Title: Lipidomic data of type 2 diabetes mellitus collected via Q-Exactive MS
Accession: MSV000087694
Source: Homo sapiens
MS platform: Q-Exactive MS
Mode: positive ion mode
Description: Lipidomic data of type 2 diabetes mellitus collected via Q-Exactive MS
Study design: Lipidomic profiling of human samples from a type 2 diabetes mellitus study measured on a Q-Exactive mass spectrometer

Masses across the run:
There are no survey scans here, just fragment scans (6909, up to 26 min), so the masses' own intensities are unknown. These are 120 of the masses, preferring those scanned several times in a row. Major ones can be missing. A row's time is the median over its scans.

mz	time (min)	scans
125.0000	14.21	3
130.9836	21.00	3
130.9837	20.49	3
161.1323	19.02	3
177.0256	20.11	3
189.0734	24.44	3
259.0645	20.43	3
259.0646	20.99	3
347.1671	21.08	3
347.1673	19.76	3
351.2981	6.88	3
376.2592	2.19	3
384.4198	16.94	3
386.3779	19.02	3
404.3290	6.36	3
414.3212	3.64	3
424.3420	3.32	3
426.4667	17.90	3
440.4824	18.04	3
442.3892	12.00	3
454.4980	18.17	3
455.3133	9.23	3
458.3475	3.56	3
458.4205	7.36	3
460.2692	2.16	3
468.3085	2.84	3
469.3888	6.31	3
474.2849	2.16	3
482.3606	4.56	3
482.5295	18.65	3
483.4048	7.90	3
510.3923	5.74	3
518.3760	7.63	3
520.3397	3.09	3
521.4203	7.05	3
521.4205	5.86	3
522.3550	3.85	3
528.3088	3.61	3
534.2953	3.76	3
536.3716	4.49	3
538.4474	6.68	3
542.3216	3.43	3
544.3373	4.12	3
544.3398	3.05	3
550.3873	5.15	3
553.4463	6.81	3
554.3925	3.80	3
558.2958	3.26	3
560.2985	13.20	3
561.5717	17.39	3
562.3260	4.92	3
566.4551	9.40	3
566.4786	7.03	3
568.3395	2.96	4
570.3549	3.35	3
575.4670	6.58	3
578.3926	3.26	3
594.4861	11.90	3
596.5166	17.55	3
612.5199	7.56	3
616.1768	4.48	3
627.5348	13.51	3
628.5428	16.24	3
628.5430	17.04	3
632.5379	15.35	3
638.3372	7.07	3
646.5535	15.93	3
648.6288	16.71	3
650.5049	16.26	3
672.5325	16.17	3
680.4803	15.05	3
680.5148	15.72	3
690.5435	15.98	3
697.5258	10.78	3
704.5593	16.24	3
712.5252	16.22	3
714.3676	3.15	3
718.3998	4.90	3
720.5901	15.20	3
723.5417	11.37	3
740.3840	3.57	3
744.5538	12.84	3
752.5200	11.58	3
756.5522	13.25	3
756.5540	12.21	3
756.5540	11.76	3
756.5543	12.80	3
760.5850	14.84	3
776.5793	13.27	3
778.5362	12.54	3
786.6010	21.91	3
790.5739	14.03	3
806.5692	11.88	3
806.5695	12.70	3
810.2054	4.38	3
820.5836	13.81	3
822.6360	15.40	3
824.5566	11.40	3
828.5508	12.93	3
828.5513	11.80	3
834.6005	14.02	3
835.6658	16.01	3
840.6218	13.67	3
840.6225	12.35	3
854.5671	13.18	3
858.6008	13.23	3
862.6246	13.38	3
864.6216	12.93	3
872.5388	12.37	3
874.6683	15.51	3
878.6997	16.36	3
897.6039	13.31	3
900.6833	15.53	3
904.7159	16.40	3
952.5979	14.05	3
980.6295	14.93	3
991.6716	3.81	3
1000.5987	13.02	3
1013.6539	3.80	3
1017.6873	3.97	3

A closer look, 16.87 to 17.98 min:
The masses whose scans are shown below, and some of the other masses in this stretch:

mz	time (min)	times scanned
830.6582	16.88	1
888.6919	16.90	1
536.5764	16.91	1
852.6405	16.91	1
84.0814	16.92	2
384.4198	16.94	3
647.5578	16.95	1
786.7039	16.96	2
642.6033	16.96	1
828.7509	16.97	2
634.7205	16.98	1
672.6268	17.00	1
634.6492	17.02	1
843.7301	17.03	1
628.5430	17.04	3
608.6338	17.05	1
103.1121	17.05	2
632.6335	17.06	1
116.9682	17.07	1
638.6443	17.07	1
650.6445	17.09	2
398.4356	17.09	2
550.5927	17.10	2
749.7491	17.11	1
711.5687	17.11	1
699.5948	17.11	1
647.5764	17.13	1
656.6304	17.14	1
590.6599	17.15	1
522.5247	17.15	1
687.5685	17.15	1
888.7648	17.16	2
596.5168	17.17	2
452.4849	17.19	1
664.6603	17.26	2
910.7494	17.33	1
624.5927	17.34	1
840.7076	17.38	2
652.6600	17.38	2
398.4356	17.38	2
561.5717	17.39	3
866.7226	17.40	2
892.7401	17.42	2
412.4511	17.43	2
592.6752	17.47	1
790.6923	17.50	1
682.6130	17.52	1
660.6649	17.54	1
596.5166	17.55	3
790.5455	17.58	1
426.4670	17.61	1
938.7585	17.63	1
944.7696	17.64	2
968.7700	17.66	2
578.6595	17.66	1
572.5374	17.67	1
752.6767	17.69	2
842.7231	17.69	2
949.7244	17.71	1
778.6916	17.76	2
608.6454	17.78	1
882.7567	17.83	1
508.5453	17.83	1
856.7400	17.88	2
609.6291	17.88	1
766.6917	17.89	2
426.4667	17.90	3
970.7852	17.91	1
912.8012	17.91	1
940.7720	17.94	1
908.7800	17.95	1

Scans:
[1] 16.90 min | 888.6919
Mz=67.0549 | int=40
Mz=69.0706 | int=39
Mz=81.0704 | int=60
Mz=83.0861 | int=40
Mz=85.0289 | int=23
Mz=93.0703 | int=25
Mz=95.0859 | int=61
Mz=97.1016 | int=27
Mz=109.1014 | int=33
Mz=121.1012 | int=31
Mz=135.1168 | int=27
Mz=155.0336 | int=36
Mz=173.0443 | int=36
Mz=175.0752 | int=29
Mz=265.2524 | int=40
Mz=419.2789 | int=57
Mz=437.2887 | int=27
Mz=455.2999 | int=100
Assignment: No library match. No formula scored well. Fragments with one fitting formula: 135.1168 C10H15+, 121.1012 C9H13+, 109.1014 C8H13+, 97.1016 C7H13+, 95.0859 C7H11+, 93.0703 C7H9+, 85.0289 C4H5O2+, 83.0861 C6H11+, 81.0704 C6H9+, 69.0706 C5H9+, 67.0549 C5H7+.

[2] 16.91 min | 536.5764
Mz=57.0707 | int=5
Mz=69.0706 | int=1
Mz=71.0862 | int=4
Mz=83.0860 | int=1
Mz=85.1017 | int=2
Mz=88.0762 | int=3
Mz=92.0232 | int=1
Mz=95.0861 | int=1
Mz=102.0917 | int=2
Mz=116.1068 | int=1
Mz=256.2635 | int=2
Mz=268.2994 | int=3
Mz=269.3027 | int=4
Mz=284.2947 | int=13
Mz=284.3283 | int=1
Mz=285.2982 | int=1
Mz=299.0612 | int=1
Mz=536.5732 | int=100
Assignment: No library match. No formula scored well. Fragments with one fitting formula: 102.0917 C5H12NO+, 95.0861 C7H11+, 88.0762 C4H10NO+, 85.1017 C6H13+, 83.0860 C6H11+, 71.0862 C5H11+, 69.0706 C5H9+.

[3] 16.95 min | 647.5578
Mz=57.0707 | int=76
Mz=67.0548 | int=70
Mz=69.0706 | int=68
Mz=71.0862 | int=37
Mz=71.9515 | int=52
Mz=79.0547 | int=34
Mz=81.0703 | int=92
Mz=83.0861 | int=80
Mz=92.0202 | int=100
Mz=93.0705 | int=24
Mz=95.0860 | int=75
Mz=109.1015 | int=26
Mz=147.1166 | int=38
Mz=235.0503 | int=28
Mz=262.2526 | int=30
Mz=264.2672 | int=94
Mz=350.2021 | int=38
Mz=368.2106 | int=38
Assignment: Ion formula C39H76NaO5+; adduct and structure open. (p = 0.93).
Fragment ions:
- 147.1166 C11H15+
- 109.1015 C8H13+
- 95.0860 C7H11+
- 93.0705 C7H9+
- 83.0861 C6H11+
- 81.0703 C6H9+
- 79.0547 C6H7+
- 71.0862 C5H11+
- 69.0706 C5H9+
- 67.0548 C5H7+
- 57.0707 C4H9+

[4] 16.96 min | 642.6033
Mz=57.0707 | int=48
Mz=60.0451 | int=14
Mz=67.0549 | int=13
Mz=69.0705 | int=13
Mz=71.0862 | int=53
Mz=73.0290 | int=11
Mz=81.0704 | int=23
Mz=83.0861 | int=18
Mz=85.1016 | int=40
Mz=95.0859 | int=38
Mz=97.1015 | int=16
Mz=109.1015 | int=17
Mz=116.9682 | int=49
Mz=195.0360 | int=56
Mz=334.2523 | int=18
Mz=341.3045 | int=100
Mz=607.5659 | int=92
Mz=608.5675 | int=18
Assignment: Ion formula C39H80NO5+; adduct and structure open.

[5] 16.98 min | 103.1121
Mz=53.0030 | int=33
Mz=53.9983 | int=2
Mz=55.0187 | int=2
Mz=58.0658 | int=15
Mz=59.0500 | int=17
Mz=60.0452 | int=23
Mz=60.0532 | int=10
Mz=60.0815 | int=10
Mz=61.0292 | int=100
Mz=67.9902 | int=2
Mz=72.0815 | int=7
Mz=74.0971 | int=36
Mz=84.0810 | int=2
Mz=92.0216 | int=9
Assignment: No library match. No formula scored well. Fragments with one fitting formula: 74.0971 C4H12N+, 72.0815 C4H10N+.

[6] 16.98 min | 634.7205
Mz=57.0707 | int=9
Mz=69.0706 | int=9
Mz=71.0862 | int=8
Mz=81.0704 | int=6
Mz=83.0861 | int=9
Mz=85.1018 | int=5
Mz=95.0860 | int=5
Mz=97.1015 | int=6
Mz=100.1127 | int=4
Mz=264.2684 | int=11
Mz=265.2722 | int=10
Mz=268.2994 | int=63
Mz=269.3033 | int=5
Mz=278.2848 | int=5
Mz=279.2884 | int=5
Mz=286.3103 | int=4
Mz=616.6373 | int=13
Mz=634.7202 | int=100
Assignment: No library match. No formula scored well. Fragments with one fitting formula: 100.1127 C6H14N+, 97.1015 C7H13+, 95.0860 C7H11+, 85.1018 C6H13+, 83.0861 C6H11+, 81.0704 C6H9+, 71.0862 C5H11+, 69.0706 C5H9+.

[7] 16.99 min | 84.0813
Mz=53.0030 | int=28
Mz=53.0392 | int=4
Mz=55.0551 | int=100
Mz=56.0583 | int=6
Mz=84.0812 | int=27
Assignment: Ion formula probably C5H10N+. (p = 0.85).
Fragment ions:
- 84.0812 C5H10N+ precursor
- 55.0551 C4H7+ loss of CH3N

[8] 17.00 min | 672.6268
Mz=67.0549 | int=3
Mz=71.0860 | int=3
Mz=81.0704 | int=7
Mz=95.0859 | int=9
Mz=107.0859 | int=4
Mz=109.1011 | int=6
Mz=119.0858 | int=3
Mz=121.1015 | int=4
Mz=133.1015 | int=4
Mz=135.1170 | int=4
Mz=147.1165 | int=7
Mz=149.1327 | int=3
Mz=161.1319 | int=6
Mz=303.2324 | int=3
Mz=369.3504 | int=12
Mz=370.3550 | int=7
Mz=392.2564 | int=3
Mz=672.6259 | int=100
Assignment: Tentatively the lipid Cer 42:1;O2 (C42H83NO3, [M+Na]+). Another ion of the same compound would help confirm this. (p = 0.55).
Fragment ions:
- 672.6259 C42H83NNaO3+ precursor
- 149.1327 C11H17+
- 147.1165 C11H15+
- 135.1170 C10H15+
- 133.1015 C10H13+
- 121.1015 C9H13+
- 119.0858 C9H11+
- 109.1011 C8H13+
- 107.0859 C8H11+
- 95.0859 C7H11+
- 81.0704 C6H9+
- 71.0860 C5H11+
- 67.0549 C5H7+

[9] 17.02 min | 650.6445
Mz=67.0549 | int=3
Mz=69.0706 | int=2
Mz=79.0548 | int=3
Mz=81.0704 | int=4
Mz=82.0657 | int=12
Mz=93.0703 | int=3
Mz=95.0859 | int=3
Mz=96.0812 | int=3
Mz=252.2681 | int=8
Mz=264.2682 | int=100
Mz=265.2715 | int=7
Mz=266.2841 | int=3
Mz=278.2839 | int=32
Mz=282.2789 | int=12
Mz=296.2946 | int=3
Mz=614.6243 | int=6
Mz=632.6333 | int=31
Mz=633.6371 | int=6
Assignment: Cer 42:1;O2, C42H83NO3, [M+H]+; ceramide by its class-specific fragments.
Fragment ions:
- 614.6243 C42H80NO+ loss of 2 H2O
- 82.0657 C5H8N+

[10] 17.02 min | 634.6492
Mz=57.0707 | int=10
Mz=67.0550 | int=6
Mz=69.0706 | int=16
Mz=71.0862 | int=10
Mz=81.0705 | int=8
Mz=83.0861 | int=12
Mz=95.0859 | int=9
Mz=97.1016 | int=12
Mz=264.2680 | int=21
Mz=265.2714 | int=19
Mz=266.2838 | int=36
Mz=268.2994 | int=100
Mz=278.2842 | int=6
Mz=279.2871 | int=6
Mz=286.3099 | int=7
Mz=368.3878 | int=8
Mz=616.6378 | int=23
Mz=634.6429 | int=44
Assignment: Ion formula C42H84NO2+; adduct and structure open.

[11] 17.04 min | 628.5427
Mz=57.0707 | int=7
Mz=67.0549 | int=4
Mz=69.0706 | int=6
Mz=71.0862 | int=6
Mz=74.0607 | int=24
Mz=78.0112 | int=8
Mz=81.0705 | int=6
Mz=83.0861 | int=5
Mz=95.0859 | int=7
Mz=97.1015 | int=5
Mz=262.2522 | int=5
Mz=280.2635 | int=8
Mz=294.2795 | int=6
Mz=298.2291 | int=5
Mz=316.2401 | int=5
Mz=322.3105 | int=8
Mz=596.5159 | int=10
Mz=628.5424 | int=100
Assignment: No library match. No formula scored well. Fragments with one fitting formula: 97.1015 C7H13+, 95.0859 C7H11+, 83.0861 C6H11+, 81.0705 C6H9+, 74.0607 C3H8NO+, 71.0862 C5H11+, 69.0706 C5H9+, 67.0549 C5H7+.

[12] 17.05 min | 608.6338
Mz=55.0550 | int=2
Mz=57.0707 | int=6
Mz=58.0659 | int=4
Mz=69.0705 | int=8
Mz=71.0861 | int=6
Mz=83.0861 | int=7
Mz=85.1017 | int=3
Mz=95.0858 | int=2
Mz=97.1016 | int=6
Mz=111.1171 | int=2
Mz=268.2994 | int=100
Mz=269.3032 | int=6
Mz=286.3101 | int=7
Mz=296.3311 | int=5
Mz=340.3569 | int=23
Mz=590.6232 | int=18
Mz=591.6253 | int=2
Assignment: Ion formula C40H82NO2+; adduct and structure open.

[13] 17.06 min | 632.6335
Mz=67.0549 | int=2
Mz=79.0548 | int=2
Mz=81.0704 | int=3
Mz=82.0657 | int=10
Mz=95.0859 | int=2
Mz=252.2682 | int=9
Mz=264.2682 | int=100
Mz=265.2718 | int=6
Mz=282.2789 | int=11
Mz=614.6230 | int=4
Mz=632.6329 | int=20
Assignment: Elutes with scan 9, and the two masses fit one molecule, C42H83NO3, as [M+H]+ there and [M+H-H2O]+ here. So this ion is probably C42H82NO2+.

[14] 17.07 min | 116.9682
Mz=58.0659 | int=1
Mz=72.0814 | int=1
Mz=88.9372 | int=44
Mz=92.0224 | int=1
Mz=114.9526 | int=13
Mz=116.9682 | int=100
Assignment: Reads as inorganic or metal-containing ion. (p = 0.80)

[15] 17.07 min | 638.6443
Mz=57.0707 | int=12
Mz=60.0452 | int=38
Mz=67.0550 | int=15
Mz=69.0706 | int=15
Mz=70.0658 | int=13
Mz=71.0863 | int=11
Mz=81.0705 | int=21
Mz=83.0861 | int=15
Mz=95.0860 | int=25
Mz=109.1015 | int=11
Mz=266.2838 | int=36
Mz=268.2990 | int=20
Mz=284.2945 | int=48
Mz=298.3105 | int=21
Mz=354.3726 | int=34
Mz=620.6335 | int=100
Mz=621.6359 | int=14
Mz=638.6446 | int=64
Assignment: Ion formula C41H84NO3+; adduct and structure open.

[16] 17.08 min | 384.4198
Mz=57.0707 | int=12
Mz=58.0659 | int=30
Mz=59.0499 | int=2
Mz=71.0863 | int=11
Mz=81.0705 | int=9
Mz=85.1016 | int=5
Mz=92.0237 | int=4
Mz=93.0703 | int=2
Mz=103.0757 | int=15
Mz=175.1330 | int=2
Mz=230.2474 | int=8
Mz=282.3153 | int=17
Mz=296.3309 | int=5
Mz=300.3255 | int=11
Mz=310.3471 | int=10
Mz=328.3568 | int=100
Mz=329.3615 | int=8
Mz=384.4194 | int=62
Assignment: Ion formula C25H54NO+; adduct and structure open.

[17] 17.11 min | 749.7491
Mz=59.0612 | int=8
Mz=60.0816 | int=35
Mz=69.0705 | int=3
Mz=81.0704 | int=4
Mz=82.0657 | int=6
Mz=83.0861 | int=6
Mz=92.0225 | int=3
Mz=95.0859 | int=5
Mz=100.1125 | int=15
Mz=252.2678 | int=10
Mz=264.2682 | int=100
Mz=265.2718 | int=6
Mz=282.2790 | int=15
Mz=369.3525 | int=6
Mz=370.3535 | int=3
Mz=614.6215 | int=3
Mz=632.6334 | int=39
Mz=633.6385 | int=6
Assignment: Ion formula probably C48H97N2O3+.

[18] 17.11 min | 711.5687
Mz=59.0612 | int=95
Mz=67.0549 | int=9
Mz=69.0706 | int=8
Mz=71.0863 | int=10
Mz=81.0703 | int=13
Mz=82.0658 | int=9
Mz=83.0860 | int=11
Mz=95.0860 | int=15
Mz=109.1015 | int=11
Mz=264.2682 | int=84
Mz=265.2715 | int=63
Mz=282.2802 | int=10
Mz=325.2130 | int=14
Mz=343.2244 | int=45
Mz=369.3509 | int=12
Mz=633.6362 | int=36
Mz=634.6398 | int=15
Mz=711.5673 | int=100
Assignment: Ion formula C47H76NaO3+; adduct and structure open. Another ion of the same compound would help confirm this. Some main peaks are unassigned, so the spectrum may be mixed.

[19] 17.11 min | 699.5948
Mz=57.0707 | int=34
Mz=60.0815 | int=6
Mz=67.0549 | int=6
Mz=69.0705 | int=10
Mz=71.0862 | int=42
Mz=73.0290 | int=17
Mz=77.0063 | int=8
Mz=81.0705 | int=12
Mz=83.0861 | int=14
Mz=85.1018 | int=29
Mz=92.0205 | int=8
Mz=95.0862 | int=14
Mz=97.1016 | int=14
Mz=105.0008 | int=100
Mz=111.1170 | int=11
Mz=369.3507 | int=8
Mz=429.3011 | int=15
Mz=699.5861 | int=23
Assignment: Ion formula probably C42H83O5S+. (p = 0.72).
Candidates for C42H82O5S [M+H]+, with the chance of each:
- octadecyl 3-(3-octadecoxy-3-oxopropyl)sulfinylpropanoate, CCCCCCCCCCCCCCCCCCOC(=O)CCS(=O)CCC(=O)OCCCCCCCCCCCCCCCCCC 0.26
- something else 0.74
Fragment ions:
- 111.1170 C8H15+
- 105.0008 C3H5O2S+
- 97.1016 C7H13+
- 95.0862 C7H11+
- 85.1018 C6H13+
- 83.0861 C6H11+
- 81.0705 C6H9+
- 77.0063 C2H5OS+
- 73.0290 C3H5O2+
- 71.0862 C5H11+
- 69.0705 C5H9+
- 67.0549 C5H7+
- 57.0707 C4H9+

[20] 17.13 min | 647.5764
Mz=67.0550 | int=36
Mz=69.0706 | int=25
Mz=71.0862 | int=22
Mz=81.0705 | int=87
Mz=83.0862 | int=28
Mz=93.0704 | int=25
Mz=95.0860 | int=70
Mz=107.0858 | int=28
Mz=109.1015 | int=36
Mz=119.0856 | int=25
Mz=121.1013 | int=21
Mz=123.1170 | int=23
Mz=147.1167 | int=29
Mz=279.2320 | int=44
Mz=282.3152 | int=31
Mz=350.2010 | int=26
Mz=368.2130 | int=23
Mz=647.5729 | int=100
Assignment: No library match. No formula scored well. Fragments with one fitting formula: 123.1170 C9H15+, 121.1013 C9H13+, 119.0856 C9H11+, 109.1015 C8H13+, 107.0858 C8H11+, 95.0860 C7H11+, 93.0704 C7H9+, 83.0862 C6H11+, 81.0705 C6H9+, 71.0862 C5H11+, 69.0706 C5H9+.

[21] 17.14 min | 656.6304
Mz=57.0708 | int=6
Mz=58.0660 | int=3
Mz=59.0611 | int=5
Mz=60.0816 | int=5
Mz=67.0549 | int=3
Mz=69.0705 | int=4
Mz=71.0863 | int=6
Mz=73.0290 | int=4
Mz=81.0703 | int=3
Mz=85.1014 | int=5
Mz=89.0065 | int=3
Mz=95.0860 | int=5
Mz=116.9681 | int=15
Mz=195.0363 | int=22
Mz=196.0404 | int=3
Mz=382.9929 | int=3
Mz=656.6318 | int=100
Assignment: Ion formula probably C42H83NNaO2+. Another ion of the same compound would help confirm this.

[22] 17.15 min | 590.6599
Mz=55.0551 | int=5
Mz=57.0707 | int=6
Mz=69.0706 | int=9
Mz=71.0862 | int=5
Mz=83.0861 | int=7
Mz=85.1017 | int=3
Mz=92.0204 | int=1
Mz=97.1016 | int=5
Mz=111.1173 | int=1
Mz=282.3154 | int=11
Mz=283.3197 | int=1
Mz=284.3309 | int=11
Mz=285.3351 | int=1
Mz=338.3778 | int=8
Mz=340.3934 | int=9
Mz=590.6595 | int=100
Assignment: C41H84N+; most likely C41H84N as [M]+. No structure assigned. (p = 0.73). Class: Organonitrogen compounds.
Candidates for C41H84N [M]+, with the chance of each:
- [(Z)-docos-13-enyl]-heptadecyl-dimethylazanium, CCCCCCCCC=CCCCCCCCCCCCC[N+](C)(C)CCCCCCCCCCCCCCCCC 0.21
- something else 0.79
Fragment ions:
- 590.6595 C41H84N+ precursor
- 111.1173 C8H15+
- 97.1016 C7H13+
- 85.1017 C6H13+
- 83.0861 C6H11+
- 71.0862 C5H11+
- 69.0706 C5H9+
- 57.0707 C4H9+
- 55.0551 C4H7+

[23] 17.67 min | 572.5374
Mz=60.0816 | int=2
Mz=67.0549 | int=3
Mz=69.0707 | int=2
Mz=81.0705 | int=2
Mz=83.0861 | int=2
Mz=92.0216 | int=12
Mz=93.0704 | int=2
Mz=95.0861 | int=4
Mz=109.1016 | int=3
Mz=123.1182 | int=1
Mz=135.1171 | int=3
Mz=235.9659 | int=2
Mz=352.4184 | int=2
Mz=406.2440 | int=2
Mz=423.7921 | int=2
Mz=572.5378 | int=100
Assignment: C36H71NNaO2+; most likely C36H71NO2 as [M+Na]+. No structure assigned. Another ion of the same compound would help confirm this. (p = 0.72).
Fragment ions:
- 572.5378 C36H71NNaO2+ precursor
- 135.1171 C10H15+
- 123.1182 C9H15+
- 109.1016 C8H13+
- 95.0861 C7H11+
- 93.0704 C7H9+
- 83.0861 C6H11+
- 81.0705 C6H9+
- 69.0707 C5H9+
- 67.0549 C5H7+
- 60.0816 C3H10N+

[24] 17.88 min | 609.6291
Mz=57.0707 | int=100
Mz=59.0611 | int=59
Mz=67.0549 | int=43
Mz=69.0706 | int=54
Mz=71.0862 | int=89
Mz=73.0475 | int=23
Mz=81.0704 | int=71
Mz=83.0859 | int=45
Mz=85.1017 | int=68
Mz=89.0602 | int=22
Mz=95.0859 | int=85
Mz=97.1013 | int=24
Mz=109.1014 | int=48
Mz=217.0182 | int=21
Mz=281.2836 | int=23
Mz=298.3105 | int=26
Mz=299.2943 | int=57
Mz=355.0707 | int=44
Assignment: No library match. No formula scored well. Fragments with one fitting formula: 109.1014 C8H13+, 97.1013 C7H13+, 95.0859 C7H11+, 89.0602 C4H9O2+, 85.1017 C6H13+, 83.0859 C6H11+, 81.0704 C6H9+, 71.0862 C5H11+, 69.0706 C5H9+, 67.0549 C5H7+, 59.0611 C2H7N2+. Possible markers: 89.0602 (polyethylene glycol unit).

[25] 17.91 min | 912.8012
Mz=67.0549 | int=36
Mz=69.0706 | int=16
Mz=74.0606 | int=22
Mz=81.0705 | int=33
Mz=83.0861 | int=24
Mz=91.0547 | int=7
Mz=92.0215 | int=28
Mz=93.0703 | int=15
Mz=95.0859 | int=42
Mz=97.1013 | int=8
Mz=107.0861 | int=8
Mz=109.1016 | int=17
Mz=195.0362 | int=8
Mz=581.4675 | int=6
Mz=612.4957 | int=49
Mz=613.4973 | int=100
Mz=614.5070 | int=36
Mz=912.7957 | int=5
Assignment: Ion formula probably C58H106NO6+.

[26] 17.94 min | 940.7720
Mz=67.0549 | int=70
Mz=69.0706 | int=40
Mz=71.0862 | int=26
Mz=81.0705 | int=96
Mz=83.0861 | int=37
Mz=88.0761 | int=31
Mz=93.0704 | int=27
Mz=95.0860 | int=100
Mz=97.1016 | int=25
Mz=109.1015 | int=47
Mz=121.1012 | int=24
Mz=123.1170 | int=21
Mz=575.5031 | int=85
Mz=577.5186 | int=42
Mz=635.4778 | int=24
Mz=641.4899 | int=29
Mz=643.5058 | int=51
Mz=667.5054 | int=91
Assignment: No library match. No formula scored well. Fragments with one fitting formula: 123.1170 C9H15+, 121.1012 C9H13+, 109.1015 C8H13+, 97.1016 C7H13+, 95.0860 C7H11+, 93.0704 C7H9+, 88.0761 C4H10NO+, 83.0861 C6H11+, 81.0705 C6H9+, 71.0862 C5H11+, 69.0706 C5H9+, 67.0549 C5H7+.

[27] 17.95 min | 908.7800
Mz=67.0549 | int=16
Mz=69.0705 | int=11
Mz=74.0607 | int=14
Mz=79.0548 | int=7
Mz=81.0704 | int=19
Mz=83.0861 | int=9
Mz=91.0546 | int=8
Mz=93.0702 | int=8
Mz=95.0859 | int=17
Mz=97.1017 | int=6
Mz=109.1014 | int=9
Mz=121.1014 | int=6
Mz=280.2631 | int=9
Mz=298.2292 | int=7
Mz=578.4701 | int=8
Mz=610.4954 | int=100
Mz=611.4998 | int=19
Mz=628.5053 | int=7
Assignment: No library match. No formula scored well. Fragments with one fitting formula: 121.1014 C9H13+, 109.1014 C8H13+, 97.1017 C7H13+, 95.0859 C7H11+, 93.0702 C7H9+, 91.0546 C7H7+, 83.0861 C6H11+, 81.0704 C6H9+, 79.0548 C6H7+, 74.0607 C3H8NO+, 69.0705 C5H9+, 67.0549 C5H7+.

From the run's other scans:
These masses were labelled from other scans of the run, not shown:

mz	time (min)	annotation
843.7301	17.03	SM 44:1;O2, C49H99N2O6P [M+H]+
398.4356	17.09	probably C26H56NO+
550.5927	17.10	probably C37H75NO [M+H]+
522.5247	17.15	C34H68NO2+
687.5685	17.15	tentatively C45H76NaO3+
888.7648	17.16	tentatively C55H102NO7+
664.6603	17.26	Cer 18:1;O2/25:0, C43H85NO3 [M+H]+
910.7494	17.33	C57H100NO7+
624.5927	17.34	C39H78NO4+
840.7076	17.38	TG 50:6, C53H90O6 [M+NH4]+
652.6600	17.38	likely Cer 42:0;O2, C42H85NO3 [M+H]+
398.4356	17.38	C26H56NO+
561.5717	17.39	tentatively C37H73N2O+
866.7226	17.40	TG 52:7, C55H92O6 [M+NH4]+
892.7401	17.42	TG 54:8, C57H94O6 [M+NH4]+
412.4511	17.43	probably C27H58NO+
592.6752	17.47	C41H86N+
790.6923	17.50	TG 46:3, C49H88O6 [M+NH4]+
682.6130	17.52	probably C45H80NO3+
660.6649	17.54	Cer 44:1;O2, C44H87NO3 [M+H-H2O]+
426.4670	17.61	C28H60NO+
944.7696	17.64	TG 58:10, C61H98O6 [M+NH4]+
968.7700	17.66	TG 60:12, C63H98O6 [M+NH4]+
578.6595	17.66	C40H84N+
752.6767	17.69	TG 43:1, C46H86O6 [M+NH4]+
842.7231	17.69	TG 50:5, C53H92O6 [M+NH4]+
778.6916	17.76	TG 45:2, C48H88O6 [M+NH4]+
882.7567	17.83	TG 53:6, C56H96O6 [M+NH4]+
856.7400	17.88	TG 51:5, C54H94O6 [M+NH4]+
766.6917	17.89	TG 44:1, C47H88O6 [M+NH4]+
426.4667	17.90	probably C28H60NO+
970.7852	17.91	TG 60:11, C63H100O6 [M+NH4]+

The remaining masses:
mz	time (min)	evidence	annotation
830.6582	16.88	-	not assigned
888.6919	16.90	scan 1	not assigned
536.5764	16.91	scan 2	not assigned
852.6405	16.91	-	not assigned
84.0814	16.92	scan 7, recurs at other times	tentatively C5H10N+ (perhaps background, or a peak's tail)
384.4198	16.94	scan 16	probably C25H54NO+
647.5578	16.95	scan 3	C39H76NaO5+
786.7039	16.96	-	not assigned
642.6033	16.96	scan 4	probably C39H80NO5+
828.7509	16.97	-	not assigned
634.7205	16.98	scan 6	not assigned
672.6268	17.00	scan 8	tentatively Cer 42:1;O2, C42H83NO3 [M+Na]+
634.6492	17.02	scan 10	probably C42H84NO2+
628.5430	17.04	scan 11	not assigned
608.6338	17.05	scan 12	probably C40H82NO2+
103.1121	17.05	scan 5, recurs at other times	not assigned (perhaps background, or a peak's tail)
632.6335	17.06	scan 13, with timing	probably [M+H-H2O]+ of the molecule that gives 650.6445 (Cer 42:1;O2)
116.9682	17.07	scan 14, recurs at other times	probably an inorganic or metal-containing ion (perhaps background, or a peak's tail)
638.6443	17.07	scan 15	probably C41H84NO3+
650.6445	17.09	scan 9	Cer 42:1;O2, C42H83NO3 [M+H]+
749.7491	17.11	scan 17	tentatively C48H97N2O3+
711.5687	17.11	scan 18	probably C47H76NaO3+ (the spectrum may be mixed)
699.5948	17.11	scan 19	tentatively C42H83O5S+
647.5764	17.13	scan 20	not assigned
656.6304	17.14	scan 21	tentatively C42H83NNaO2+
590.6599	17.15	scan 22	probably C41H84N [M]+
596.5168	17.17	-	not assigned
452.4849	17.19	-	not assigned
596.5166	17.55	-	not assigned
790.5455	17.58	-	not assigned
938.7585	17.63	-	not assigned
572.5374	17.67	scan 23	probably C36H71NO2 [M+Na]+
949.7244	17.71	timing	probably [M+Na]+ of the molecule that gives 944.7696 (TG 58:10)
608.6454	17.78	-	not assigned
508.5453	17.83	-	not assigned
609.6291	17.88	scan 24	not assigned
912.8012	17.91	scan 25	tentatively C58H106NO6+
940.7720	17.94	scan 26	not assigned
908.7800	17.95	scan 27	not assigned

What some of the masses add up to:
- At 17.09 min, 2 masses probably come from one molecule, Cer 42:1;O2 (C42H83NO3): 650.6445 [M+H]+ and 632.6335 [M+H-H2O]+.
- At 17.64 min, 2 masses probably come from one molecule, TG 58:10 (C61H98O6): 944.7696 [M+NH4]+ and 949.7244 [M+Na]+.